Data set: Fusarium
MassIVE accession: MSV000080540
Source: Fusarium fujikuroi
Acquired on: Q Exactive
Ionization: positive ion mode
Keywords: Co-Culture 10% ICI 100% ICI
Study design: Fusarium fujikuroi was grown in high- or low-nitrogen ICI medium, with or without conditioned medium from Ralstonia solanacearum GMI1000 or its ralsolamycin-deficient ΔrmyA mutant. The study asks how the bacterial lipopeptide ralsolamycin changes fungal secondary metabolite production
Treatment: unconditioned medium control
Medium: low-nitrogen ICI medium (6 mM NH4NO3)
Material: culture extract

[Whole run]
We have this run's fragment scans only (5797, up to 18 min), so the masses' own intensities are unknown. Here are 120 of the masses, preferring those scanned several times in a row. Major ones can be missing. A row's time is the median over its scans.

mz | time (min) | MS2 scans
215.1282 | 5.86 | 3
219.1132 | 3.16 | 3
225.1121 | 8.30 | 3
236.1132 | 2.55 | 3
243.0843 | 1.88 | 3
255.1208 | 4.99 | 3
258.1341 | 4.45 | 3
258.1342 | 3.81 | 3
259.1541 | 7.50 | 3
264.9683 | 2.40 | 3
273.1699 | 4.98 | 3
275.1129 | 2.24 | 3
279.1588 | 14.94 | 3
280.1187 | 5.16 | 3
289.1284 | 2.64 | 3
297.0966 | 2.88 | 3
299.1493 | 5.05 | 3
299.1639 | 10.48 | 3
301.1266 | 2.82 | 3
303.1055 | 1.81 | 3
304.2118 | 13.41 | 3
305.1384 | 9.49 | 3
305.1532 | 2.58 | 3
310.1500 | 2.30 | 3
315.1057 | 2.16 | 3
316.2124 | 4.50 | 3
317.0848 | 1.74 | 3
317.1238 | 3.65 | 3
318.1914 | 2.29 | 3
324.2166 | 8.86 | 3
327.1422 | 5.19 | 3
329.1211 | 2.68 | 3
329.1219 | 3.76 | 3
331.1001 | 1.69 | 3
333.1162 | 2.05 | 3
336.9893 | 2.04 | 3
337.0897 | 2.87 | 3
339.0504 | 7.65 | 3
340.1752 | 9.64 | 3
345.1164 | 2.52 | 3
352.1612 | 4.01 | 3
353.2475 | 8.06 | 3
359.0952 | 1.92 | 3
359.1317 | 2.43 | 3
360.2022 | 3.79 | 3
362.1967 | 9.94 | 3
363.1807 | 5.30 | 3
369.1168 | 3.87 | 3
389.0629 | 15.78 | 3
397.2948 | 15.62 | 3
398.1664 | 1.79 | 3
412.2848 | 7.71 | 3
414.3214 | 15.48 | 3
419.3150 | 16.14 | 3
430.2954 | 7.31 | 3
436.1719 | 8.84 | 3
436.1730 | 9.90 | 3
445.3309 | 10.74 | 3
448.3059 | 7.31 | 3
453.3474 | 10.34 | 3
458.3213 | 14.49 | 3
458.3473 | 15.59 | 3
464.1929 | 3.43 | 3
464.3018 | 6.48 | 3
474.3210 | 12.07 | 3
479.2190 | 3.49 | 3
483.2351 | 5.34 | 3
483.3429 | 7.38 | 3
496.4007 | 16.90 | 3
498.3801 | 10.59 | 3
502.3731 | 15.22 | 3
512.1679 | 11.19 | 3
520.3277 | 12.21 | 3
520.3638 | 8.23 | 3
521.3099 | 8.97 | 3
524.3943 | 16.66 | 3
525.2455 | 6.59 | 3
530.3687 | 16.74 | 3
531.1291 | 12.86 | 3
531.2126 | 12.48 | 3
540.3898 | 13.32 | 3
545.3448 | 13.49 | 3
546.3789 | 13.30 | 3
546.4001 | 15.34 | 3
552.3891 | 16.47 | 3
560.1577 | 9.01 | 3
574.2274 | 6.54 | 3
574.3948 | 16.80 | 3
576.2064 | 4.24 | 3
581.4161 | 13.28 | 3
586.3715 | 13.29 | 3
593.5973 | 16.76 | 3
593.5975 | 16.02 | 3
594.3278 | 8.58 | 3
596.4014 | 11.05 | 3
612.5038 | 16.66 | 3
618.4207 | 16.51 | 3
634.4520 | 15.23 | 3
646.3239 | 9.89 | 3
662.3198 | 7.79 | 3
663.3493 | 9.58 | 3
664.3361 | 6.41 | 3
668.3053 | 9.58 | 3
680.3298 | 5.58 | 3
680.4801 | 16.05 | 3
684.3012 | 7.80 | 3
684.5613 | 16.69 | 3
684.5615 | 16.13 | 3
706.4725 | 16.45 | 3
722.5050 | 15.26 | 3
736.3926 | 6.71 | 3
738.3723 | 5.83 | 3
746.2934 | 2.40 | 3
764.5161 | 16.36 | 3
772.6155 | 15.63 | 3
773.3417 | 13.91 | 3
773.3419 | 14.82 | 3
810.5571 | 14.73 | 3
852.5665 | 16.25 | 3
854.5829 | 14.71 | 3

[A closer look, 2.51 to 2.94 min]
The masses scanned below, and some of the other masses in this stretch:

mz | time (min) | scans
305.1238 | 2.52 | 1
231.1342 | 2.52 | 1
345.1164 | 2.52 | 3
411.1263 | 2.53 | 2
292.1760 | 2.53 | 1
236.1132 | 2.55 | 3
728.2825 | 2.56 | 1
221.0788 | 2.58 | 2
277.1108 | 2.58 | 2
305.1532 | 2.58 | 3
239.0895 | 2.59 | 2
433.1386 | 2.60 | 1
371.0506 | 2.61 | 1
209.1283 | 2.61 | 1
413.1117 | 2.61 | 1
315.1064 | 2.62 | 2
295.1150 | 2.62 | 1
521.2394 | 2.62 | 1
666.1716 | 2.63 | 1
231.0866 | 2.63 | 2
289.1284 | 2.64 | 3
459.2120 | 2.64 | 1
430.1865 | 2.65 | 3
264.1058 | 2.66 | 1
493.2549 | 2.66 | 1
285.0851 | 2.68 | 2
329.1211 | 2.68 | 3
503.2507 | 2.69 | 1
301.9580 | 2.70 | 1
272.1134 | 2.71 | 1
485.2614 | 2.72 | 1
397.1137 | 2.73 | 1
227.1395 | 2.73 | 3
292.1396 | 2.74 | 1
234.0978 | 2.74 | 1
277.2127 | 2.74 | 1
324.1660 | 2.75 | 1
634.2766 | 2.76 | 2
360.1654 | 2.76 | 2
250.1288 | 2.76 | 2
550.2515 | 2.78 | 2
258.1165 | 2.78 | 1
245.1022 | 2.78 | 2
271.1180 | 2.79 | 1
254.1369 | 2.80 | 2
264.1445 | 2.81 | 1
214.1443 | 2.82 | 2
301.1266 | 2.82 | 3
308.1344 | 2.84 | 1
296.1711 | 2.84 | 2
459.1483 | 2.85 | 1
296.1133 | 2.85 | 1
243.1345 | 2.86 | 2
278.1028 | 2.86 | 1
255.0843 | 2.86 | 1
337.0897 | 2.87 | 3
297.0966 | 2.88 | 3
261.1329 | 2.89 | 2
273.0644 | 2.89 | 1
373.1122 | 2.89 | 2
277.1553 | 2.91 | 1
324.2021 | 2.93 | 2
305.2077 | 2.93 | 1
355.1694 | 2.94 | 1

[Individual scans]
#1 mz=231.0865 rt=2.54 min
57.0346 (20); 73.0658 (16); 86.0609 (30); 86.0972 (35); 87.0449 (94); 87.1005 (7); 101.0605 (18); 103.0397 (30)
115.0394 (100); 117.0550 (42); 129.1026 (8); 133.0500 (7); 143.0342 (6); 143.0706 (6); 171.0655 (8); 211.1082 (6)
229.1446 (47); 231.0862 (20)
Low-mass fragments fit 117.0550 C5H9O3+, 115.0394 C5H7O3+, 103.0397 C4H7O3+, 87.0449 C4H7O2+, 86.0609 C4H8NO+. No confident formula. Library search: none.

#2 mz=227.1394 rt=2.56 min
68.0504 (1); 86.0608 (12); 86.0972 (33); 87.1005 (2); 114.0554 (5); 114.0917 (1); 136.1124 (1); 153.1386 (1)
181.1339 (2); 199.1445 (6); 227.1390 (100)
The ion is C11H19N2O3+. Class: Carboxylic acids and derivatives.

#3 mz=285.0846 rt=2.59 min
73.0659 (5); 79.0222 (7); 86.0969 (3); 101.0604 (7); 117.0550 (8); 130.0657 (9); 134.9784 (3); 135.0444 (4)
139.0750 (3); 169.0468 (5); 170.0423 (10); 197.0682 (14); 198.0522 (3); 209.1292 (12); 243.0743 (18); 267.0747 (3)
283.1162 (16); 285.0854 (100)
Precursor loses H2O to 267.0747, C2H2O to 243.0743. C13H14N2NaO4+; most likely C13H14N2O4 as [M+Na]+. No structure assigned.

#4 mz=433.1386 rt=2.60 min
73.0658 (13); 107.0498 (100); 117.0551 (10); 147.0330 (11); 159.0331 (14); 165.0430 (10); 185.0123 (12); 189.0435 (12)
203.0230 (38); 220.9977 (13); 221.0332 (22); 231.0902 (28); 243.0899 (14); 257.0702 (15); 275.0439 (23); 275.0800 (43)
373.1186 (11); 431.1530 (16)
Precursor loses C2H4O2 to 373.1186. Low-mass fragments fit 117.0551 C5H9O3+, 107.0498 C7H7O+, 73.0658 C4H9O+. No confident formula. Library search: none.

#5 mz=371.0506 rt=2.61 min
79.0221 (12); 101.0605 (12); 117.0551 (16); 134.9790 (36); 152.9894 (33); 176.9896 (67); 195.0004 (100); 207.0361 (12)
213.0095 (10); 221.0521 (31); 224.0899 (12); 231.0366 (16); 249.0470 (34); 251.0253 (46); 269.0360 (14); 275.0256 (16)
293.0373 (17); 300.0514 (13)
Low-mass fragments fit 117.0551 C5H9O3+, 101.0605 C5H9O2+. No confident formula. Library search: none.

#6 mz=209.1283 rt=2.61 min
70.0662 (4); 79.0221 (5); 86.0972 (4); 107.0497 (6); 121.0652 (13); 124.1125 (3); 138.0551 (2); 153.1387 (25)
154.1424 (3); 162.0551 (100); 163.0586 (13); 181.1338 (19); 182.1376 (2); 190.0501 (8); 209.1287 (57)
Precursor loses CO to 181.1338. The ion is C11H17N2O2+. This ion alone may not settle the call.

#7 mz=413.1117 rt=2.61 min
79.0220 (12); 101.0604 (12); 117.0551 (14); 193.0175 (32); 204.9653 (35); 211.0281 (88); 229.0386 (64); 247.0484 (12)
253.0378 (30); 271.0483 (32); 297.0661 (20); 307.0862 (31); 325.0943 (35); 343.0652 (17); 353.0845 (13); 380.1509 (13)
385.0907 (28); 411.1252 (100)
Low-mass fragments fit 117.0551 C5H9O3+, 101.0604 C5H9O2+. No confident formula. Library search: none.

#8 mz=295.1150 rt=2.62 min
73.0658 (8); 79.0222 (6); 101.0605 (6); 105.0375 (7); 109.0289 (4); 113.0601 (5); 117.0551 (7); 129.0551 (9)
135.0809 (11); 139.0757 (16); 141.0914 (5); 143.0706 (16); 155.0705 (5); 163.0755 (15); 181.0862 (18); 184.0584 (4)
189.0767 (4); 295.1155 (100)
Low-mass fragments fit 117.0551 C5H9O3+, 109.0289 C6H5O2+, 101.0605 C5H9O2+, 73.0658 C4H9O+. No confident formula. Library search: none.

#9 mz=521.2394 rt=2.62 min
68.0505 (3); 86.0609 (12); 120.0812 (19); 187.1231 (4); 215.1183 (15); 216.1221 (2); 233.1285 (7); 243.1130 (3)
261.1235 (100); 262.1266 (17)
The ion is C28H33N4O6+. Class: Carboxylic acids and derivatives.

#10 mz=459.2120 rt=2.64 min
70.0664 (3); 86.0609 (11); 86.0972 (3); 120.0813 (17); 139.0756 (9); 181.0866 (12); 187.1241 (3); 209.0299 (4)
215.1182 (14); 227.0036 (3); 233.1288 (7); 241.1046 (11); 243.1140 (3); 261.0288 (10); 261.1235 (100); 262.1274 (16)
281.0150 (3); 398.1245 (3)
Low-mass fragments fit 120.0813 C8H10N+, 86.0609 C4H8NO+. No confident formula. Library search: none.

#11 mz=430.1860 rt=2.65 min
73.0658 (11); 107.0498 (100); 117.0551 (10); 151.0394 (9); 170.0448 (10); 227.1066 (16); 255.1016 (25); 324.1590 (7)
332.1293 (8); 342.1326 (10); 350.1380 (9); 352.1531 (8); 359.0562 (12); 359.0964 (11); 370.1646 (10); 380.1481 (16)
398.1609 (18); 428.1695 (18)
Reads as metal adduct ion.

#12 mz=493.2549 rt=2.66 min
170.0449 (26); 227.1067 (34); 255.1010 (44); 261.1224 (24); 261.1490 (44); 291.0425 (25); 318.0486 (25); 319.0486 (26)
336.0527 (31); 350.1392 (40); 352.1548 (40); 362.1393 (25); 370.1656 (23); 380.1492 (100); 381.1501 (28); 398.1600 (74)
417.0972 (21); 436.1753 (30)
Candidate ion formulas, none certain: C25H37N2O8+ 0.15. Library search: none.

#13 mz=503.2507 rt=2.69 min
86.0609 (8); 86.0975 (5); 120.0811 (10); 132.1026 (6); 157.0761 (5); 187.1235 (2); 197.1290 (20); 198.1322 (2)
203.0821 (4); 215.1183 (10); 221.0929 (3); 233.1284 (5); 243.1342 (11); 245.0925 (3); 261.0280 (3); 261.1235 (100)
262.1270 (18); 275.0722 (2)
Low-mass fragments fit 132.1026 C6H14NO2+, 120.0811 C8H10N+, 86.0975 C5H12N+, 86.0609 C4H8NO+. No confident formula. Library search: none.

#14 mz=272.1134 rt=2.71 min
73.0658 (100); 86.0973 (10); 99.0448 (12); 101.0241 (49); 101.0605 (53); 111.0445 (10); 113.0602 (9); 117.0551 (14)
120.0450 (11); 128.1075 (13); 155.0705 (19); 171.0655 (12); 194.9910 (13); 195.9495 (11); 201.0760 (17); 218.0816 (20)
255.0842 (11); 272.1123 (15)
The ion is C12H18NO6+.

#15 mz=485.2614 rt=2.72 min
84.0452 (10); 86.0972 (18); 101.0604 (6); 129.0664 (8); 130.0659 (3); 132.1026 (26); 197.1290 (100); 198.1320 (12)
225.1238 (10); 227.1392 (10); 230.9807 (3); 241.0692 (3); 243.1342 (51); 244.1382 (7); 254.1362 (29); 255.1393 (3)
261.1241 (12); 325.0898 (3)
Tentative composition C22H37N4O8+.

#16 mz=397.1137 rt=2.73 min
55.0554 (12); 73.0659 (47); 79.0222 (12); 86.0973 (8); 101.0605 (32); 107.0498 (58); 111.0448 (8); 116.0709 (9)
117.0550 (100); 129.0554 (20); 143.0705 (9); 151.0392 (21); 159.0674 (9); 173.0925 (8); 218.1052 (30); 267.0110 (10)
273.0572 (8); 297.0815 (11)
Low-mass fragments fit 129.0554 C6H9O3+, 117.0550 C5H9O3+, 107.0498 C7H7O+, 101.0605 C5H9O2+, 73.0659 C4H9O+. No confident formula. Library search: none.

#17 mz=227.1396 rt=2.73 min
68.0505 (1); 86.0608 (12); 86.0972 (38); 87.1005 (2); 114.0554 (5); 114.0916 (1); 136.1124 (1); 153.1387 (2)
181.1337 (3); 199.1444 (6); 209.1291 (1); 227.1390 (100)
The ion is C11H19N2O3+. Class: Carboxylic acids and derivatives.

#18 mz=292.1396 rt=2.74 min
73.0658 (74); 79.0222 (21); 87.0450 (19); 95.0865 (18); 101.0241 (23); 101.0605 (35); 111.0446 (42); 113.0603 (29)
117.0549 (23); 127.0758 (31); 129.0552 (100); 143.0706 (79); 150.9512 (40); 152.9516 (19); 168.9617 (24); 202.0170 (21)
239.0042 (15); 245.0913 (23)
Low-mass fragments fit 113.0603 C6H9O2+, 111.0446 C6H7O2+, 101.0605 C5H9O2+, 101.0241 C4H5O3+, 73.0658 C4H9O+. Candidate ion formulas, none certain: C12H22NO7+ 0.54. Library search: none.

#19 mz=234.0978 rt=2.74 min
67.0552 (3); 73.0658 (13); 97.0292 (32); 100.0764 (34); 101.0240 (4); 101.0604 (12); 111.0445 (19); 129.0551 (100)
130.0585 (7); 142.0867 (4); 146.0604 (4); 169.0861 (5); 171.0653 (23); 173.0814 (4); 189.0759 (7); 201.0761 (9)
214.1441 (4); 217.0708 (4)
The ion is C9H16NO6+.

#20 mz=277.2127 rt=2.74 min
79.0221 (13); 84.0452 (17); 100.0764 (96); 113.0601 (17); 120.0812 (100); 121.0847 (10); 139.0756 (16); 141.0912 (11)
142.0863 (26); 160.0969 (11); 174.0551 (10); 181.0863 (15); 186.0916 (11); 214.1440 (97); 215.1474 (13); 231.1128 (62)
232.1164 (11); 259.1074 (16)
Low-mass fragments fit 100.0764 C5H10NO+. Candidate ion formulas, none certain: C13H29N2O4+ 0.18. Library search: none.

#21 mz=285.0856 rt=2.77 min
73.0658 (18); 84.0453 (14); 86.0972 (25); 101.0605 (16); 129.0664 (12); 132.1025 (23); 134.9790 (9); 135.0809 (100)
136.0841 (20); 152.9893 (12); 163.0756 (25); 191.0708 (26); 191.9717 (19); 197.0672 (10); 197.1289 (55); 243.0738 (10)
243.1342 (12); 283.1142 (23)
Low-mass fragments fit 129.0664 C5H9N2O2+, 101.0605 C5H9O2+, 86.0972 C5H12N+, 84.0453 C4H6NO+, 73.0658 C4H9O+. No confident formula. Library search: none.

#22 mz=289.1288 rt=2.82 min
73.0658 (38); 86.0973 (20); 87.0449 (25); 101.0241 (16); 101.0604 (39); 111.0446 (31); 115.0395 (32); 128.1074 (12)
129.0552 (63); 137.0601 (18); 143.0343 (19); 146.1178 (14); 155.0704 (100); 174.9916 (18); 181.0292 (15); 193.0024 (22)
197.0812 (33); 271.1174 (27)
Low-mass fragments fit 115.0395 C5H7O3+, 111.0446 C6H7O2+, 101.0604 C5H9O2+, 87.0449 C4H7O2+, 73.0658 C4H9O+. Candidate ion formulas, none certain: C14H17N4O3+ 0.37. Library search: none.

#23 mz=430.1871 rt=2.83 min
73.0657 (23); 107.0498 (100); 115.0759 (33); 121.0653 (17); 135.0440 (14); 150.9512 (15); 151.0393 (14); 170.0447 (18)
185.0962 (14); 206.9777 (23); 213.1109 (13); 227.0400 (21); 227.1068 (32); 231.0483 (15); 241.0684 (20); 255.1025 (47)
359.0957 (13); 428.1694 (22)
Reads as metal adduct ion.

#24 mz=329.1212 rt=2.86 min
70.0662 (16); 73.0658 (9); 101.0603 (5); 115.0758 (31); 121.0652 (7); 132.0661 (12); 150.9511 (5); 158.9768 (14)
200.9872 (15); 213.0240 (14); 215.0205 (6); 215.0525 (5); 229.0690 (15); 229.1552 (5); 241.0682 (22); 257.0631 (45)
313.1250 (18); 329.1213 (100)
Low-mass fragments fit 132.0661 C5H10NO3+, 101.0603 C5H9O2+, 73.0658 C4H9O+, 70.0662 C4H8N+. No confident formula. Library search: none.

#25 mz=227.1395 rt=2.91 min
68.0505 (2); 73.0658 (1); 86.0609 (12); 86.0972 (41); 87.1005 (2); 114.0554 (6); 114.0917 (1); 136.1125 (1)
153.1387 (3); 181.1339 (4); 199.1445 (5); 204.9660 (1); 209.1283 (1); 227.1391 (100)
The ion is C11H19N2O3+. Class: Carboxylic acids and derivatives.

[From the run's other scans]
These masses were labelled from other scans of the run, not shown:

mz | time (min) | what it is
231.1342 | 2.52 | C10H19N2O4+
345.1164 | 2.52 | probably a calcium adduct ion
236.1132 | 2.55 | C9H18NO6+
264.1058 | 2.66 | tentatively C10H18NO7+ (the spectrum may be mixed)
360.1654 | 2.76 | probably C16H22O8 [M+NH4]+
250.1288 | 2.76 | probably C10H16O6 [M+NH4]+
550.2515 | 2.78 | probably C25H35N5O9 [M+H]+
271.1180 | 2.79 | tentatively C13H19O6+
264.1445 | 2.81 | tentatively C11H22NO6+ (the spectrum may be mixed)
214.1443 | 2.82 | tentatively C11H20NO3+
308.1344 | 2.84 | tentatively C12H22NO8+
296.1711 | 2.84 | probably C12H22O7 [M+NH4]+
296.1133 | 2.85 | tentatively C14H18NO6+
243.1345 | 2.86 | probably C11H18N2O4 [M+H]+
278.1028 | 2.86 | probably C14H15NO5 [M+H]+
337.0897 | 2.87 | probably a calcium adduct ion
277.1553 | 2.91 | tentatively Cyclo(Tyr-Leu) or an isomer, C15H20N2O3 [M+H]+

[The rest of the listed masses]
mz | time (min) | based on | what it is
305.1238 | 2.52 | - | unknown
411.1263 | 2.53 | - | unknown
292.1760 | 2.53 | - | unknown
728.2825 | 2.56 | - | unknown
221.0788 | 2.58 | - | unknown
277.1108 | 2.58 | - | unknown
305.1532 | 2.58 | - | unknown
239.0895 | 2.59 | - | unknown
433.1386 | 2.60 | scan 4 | unknown
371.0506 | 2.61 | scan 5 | unknown
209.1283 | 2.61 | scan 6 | probably C11H17N2O2+
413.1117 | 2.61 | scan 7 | unknown
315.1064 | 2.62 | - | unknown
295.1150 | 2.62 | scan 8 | unknown
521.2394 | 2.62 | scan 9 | C28H33N4O6+
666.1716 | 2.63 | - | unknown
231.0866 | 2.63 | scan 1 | unknown
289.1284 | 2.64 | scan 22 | unknown
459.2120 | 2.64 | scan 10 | unknown
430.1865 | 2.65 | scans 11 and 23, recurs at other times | probably a metal adduct ion (perhaps background, or a peak's tail)
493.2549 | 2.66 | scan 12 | unknown
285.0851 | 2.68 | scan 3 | probably C13H14N2O4 [M+Na]+
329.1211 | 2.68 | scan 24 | unknown
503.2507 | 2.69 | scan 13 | unknown
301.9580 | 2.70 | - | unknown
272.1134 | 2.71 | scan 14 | C12H18NO6+
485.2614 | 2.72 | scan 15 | tentatively C22H37N4O8+
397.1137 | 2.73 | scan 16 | unknown
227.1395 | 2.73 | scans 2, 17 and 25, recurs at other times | C11H19N2O3+ (perhaps background, or a peak's tail)
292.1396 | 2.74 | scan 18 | unknown
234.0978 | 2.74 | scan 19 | C9H16NO6+
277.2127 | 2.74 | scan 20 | unknown
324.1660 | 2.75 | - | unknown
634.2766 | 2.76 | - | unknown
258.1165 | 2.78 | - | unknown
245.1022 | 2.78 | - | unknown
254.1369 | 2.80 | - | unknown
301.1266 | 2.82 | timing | probably [M+Na]+ of the molecule that gives 296.1711 (C12H22O7)
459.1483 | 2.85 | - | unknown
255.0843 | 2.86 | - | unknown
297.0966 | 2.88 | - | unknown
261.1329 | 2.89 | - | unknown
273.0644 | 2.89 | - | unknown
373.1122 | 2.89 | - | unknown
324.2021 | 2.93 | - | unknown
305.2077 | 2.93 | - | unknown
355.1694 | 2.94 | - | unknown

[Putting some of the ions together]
- At 2.84 min, 2 masses probably come from one molecule, C12H22O7: 296.1711 [M+NH4]+ and 301.1266 [M+Na]+.